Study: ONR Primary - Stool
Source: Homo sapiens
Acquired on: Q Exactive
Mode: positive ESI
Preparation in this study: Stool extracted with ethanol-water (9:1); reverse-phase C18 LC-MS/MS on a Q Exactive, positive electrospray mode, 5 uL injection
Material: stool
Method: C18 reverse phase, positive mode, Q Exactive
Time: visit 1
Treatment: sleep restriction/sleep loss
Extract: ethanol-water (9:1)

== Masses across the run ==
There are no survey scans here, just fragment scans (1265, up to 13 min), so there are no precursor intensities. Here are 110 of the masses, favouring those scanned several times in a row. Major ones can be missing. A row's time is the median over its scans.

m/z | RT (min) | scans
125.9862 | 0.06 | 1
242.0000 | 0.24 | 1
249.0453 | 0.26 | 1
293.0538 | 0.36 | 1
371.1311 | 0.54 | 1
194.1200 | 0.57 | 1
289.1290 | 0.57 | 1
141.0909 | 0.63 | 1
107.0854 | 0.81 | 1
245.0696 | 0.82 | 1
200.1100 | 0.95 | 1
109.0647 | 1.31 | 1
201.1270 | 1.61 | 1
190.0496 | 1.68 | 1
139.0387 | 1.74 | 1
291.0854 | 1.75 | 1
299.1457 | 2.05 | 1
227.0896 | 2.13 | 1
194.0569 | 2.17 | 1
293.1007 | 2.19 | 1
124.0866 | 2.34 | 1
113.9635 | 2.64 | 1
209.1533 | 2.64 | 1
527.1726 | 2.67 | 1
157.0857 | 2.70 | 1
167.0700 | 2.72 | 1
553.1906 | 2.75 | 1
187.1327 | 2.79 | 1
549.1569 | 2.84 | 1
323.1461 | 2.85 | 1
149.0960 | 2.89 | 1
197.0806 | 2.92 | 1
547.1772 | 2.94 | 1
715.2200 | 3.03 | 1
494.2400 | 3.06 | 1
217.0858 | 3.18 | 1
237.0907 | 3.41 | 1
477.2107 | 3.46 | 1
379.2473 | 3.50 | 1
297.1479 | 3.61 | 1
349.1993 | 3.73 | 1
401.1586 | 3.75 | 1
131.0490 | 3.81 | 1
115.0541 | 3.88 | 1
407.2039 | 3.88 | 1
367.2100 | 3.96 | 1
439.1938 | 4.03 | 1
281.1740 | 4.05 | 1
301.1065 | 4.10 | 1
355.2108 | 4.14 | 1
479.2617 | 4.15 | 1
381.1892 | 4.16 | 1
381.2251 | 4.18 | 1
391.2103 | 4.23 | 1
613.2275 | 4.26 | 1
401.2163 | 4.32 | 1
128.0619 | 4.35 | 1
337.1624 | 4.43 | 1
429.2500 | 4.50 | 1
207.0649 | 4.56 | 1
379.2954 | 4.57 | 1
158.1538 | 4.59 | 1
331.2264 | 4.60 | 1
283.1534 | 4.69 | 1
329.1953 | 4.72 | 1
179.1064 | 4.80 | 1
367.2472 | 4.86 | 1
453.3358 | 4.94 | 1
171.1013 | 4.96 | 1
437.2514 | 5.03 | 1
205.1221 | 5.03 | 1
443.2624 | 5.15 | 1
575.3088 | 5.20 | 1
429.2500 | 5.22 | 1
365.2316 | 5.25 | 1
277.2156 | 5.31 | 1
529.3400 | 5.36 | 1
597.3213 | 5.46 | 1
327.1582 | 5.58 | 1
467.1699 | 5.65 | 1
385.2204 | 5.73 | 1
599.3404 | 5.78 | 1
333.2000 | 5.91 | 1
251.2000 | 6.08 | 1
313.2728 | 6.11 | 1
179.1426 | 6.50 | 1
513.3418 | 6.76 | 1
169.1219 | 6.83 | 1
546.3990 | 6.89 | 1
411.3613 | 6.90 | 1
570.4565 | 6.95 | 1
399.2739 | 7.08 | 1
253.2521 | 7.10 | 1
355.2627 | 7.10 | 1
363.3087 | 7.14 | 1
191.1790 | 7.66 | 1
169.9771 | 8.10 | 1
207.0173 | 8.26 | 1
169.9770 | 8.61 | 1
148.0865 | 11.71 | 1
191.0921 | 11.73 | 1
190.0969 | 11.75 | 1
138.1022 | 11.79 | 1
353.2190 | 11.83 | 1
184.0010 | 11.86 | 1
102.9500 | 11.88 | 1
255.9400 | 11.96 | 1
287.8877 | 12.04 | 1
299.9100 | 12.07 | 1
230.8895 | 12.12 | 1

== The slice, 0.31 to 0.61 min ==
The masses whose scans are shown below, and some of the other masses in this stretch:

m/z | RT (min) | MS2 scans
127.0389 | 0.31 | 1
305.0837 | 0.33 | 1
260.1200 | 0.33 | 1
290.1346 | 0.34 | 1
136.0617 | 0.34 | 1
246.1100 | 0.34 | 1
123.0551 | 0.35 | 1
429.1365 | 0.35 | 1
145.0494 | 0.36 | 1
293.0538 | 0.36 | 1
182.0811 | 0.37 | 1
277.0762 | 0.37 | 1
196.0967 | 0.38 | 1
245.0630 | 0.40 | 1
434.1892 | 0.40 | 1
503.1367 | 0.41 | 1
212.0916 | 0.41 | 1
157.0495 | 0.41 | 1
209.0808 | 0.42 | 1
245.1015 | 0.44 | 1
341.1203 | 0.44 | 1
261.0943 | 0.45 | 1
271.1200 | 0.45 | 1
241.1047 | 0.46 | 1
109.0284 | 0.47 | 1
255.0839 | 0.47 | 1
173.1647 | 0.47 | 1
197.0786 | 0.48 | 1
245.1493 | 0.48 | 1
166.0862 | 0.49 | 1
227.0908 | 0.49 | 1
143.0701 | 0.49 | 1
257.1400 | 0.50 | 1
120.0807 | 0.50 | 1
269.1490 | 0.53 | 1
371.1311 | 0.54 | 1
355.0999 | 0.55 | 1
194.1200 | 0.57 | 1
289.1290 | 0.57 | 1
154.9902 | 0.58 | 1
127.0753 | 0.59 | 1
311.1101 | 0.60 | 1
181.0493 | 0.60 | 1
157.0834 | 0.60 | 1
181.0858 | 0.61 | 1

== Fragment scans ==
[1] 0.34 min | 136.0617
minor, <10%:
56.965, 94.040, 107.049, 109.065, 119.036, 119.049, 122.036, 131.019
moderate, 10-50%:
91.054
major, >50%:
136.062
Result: The ion is C5H6N5+.

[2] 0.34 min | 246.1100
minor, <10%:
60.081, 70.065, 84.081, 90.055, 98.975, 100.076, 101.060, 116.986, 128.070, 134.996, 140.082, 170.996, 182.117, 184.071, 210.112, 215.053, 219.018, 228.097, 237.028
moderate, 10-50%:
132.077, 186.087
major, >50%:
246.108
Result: Tentative composition C9H16N3O5+.
Peak assignments: m/z 60.081 C3H10N+ | m/z 70.065 C4H8N+ | m/z 84.081 C5H10N+ | m/z 90.055 C3H8NO2+ | m/z 100.076 C5H10NO+ | m/z 101.060 C5H9O2+ | m/z 128.070 C6H10NO2+ | m/z 132.077 C4H10N3O2+ | m/z 140.082 C6H10N3O+ | m/z 184.071 C7H10N3O3+ | m/z 186.087 C7H12N3O3+ | m/z 228.097 C9H14N3O4+ | m/z 246.108 C9H16N3O5+ (precursor)

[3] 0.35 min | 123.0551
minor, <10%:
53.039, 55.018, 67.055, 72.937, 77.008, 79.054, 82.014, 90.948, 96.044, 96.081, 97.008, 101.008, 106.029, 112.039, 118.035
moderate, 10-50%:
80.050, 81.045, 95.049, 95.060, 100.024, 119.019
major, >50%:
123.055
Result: The ion is C6H7N2O+.

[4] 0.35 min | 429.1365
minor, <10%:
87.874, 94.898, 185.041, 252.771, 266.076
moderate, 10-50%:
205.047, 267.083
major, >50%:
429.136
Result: Tentatively COc1cc(C(O)C(O)CO)cc(OC)c1OC1OC(CO)C(O)C(O)C1O or a related isomer (C17H26O11, [M+Na]+). Likely class: Organooxygen compounds.
Peak assignments: m/z 185.041 C6H10NaO5+ | m/z 205.047 C9H10NaO4+ | m/z 267.083 C11H16NaO6+ | m/z 429.136 C17H26NaO11+ (precursor)

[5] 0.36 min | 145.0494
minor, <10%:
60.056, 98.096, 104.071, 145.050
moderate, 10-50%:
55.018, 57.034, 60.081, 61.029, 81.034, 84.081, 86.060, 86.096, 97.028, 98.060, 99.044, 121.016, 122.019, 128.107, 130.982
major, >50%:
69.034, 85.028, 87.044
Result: Precursor loses CH2O2 to 99.044, C2H4O2 to 85.028, CH2O2 + H2O to 81.034. Small ions: 99.044 C5H7O2+, 97.028 C5H5O2+, 87.044 C4H7O2+, 85.028 C4H5O2+, 81.034 C5H5O+, 69.034 C4H5O+, 61.029 C2H5O2+, 57.034 C3H5O+, 55.018 C3H3O+. Often a marker: 85.028 (the acylcarnitine marker); isomers are possible.

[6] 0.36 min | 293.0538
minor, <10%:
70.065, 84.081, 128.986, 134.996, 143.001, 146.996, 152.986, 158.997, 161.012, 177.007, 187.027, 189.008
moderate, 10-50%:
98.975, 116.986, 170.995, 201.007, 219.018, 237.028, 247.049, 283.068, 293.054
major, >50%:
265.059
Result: Likely calcium adduct ion: CaC9H17O8+.

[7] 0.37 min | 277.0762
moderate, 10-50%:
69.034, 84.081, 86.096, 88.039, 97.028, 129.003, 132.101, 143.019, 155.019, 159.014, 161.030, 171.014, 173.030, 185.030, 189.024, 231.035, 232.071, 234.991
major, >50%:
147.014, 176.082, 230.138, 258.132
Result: Precursor loses C2H6O to 231.035. Small ions: 88.039 C3H6NO2+, 84.081 C5H10N+, 69.034 C4H5O+. Often a marker: 84.081 (lysine or pipecolate immonium); isomers are possible.

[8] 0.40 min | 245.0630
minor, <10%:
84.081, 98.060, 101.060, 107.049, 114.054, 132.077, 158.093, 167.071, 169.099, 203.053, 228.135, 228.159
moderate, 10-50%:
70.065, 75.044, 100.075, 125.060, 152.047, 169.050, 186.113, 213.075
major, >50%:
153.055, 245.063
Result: Small ions: 114.054 C5H8NO2+, 107.049 C7H7O+, 101.060 C5H9O2+, 98.060 C5H8NO+, 75.044 C3H7O2+, 70.065 C4H8N+. Often a marker: 70.065 (proline immonium); isomers are possible.

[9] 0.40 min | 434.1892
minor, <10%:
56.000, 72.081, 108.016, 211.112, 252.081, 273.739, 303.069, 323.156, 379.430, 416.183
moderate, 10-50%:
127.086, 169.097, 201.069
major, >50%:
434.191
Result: Tentative composition C17H32N5O4S2+.
Peak assignments: m/z 72.081 C4H10N+ | m/z 127.086 C6H11N2O+ | m/z 169.097 C8H13N2O2+ | m/z 323.156 C12H27N4O2S2+ | m/z 434.191 C17H32N5O4S2+ (precursor)

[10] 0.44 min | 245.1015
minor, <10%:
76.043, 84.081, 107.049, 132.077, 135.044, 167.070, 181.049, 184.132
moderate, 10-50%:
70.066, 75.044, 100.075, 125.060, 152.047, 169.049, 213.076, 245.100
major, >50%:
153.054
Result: Precursor loses CH4O to 213.076. Small ions: 153.054 C8H9O3+, 125.060 C7H9O2+, 107.049 C7H7O+, 100.075 C5H10NO+, 84.081 C5H10N+, 75.044 C3H7O2+, 70.066 C4H8N+. Often a marker: 70.066 (proline immonium); isomers are possible.

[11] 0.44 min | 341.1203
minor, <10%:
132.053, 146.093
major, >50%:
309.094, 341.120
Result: Tentative composition C14H22NaO8+. This scan alone may not settle the call.
Peak assignments: m/z 309.094 C13H18NaO7+ | m/z 341.120 C14H22NaO8+ (precursor)
Ranked candidates for C14H22O8 [M+Na]+: 11% tetramethyl 2-propan-2-ylpropane-1,1,3,3-tetracarboxylate, COC(=O)C(C(=O)OC)C(C(C)C)C(C(=O)OC)C(=O)OC | 89% other

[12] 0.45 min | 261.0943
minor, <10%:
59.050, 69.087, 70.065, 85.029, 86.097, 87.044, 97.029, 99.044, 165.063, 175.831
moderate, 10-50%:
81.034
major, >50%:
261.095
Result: Small ions: 99.044 C5H7O2+, 97.029 C5H5O2+, 87.044 C4H7O2+, 86.097 C5H12N+, 85.029 C4H5O2+, 81.034 C5H5O+, 70.065 C4H8N+, 59.050 C3H7O+. Often a marker: 86.097 (leucine or isoleucine immonium), 70.065 (proline immonium); isomers are possible.

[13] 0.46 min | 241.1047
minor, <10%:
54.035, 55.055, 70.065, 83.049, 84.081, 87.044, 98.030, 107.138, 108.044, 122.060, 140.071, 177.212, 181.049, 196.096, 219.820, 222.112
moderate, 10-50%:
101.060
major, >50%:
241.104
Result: Small ions: 122.060 C7H8NO+, 101.060 C5H9O2+, 87.044 C4H7O2+, 84.081 C5H10N+, 83.049 C5H7O+, 70.065 C4H8N+, 55.055 C4H7+. Often a marker: 84.081 (lysine or pipecolate immonium), 70.065 (proline immonium); isomers are possible.

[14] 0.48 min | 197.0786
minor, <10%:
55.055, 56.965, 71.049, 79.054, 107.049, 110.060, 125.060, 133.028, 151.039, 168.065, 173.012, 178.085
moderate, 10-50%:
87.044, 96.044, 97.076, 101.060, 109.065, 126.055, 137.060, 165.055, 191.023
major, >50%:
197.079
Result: Small ions: 168.065 C8H10NO3+, 126.055 C6H8NO2+, 125.060 C7H9O2+, 101.060 C5H9O2+, 87.044 C4H7O2+, 71.049 C4H7O+, 55.055 C4H7+.

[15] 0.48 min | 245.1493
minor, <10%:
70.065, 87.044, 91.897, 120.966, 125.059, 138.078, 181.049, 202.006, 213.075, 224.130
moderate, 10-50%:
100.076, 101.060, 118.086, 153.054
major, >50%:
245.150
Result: The ion is C11H21N2O4+. Likely class: Carboxylic acids and derivatives.
Peak assignments: m/z 70.065 C4H8N+ | m/z 87.044 C4H7O2+ | m/z 100.076 C5H10NO+ | m/z 101.060 C5H9O2+ | m/z 118.086 C5H12NO2+ | m/z 125.059 C7H9O2+ | m/z 153.054 C8H9O3+ | m/z 245.150 C11H21N2O4+ (precursor)

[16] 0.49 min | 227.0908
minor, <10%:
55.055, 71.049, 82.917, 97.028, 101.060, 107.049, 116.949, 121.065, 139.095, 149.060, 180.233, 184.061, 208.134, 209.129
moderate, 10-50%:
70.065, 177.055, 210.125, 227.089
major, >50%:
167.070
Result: Precursor loses C2H4O2 to 167.070. Small ions: 121.065 C8H9O+, 101.060 C5H9O2+, 70.065 C4H8N+. Often a marker: 70.065 (proline immonium); isomers are possible.

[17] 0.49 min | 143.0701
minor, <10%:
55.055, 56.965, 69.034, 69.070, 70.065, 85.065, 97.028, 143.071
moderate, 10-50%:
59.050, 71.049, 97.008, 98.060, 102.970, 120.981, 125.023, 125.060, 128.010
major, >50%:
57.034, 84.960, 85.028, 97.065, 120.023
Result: C7H11O3+; most likely C7H10O3 as [M+H]+. No structure assigned.

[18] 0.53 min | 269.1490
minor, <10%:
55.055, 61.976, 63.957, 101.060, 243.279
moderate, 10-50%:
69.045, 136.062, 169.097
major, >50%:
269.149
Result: Tentative composition C13H21N2O4+. Another ion of the same compound would help confirm this.
Peak assignments: m/z 55.055 C4H7+ | m/z 69.045 C3H5N2+ | m/z 101.060 C5H9O2+ | m/z 169.097 C8H13N2O2+ | m/z 269.149 C13H21N2O4+ (precursor)

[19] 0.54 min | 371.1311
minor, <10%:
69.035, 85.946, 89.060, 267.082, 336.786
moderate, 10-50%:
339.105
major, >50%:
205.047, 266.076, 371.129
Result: Candidate ion formulas, none certain: C15H24NaO9+ 0.27. Precursor loses CH4O to 339.105.

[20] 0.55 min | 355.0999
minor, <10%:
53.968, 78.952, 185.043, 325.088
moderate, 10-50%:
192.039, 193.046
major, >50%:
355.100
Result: Tentatively Leonuriside A, COc1cc(O)cc(OC)c1OC1OC(CO)C(O)C(O)C1O or a related isomer (C14H20O9, [M+Na]+). Likely class: Organooxygen compounds.
Peak assignments: m/z 192.039 C8H9NaO4+• | m/z 193.046 C8H10NaO4+ | m/z 355.100 C14H20NaO9+ (precursor)
Ranked candidates for C14H20O9 [M+Na]+: 32% Leonuriside A, COc1cc(O)cc(OC)c1OC1OC(CO)C(O)C(O)C1O | 16% Koaburaside, COc1cc(OC2OC(CO)C(O)C(O)C2O)cc(OC)c1O | 52% other

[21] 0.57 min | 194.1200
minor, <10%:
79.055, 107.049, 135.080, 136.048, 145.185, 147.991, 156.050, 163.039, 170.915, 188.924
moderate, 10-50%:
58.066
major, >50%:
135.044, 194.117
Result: C11H16NO2+; most likely C11H15NO2 as [M+H]+. No structure assigned.
Peak assignments: m/z 58.066 C3H8N+ | m/z 107.049 C7H7O+ | m/z 135.044 C8H7O2+ | m/z 194.117 C11H16NO2+ (precursor)
Ranked candidates for C11H15NO2 [M+H]+: 30% Butyl 4-aminobenzoate, CCCCOC(=O)c1ccc(N)cc1 | 7% pentyl pyridine-4-carboxylate, CCCCCOC(=O)c1ccncc1 | 63% other

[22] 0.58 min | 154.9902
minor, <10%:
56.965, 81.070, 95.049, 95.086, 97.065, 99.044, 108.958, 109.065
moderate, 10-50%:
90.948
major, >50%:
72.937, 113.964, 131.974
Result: Reads as inorganic or metal-containing ion.

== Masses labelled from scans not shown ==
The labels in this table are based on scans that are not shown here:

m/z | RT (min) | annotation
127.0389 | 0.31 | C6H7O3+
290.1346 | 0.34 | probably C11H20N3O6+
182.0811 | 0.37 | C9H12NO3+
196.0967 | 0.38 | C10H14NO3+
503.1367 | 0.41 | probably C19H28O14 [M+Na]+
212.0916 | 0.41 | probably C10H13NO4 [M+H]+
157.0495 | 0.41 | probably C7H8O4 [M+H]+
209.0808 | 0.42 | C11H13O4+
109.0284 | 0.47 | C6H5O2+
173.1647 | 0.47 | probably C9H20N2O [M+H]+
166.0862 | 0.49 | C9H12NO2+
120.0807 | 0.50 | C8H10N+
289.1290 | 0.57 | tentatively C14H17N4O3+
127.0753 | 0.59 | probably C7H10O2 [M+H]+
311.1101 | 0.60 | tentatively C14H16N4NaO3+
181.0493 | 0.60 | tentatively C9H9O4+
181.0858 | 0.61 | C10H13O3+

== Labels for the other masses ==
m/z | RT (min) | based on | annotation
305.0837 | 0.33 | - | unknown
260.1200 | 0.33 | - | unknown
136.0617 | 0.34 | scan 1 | probably C5H6N5+
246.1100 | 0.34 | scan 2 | tentatively C9H16N3O5+
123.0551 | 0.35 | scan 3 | probably C6H7N2O+
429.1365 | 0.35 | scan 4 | tentatively COc1cc(C(O)C(O)CO)cc(OC)c1OC1OC(CO)C(O)C(O)C1O or an isomer, C17H26O11 [M+Na]+
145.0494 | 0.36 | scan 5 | unknown
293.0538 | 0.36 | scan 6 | probably a calcium adduct ion
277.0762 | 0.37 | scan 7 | unknown
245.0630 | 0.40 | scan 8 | unknown
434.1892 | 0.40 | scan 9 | tentatively C17H32N5O4S2+
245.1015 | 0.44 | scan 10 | unknown
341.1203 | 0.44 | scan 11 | tentatively C14H22NaO8+
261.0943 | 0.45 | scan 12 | unknown
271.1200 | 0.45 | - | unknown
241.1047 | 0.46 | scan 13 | unknown
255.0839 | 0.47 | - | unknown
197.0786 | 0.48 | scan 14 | unknown
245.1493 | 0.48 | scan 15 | C11H21N2O4+
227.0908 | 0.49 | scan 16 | unknown
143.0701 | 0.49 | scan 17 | probably C7H10O3 [M+H]+
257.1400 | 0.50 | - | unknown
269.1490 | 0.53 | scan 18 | tentatively C13H21N2O4+
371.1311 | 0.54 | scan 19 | unknown
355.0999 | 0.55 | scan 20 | tentatively Leonuriside A or an isomer, C14H20O9 [M+Na]+
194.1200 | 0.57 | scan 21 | probably C11H15NO2 [M+H]+
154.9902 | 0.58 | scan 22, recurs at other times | probably an inorganic or metal-containing ion (perhaps background, or a peak's tail)
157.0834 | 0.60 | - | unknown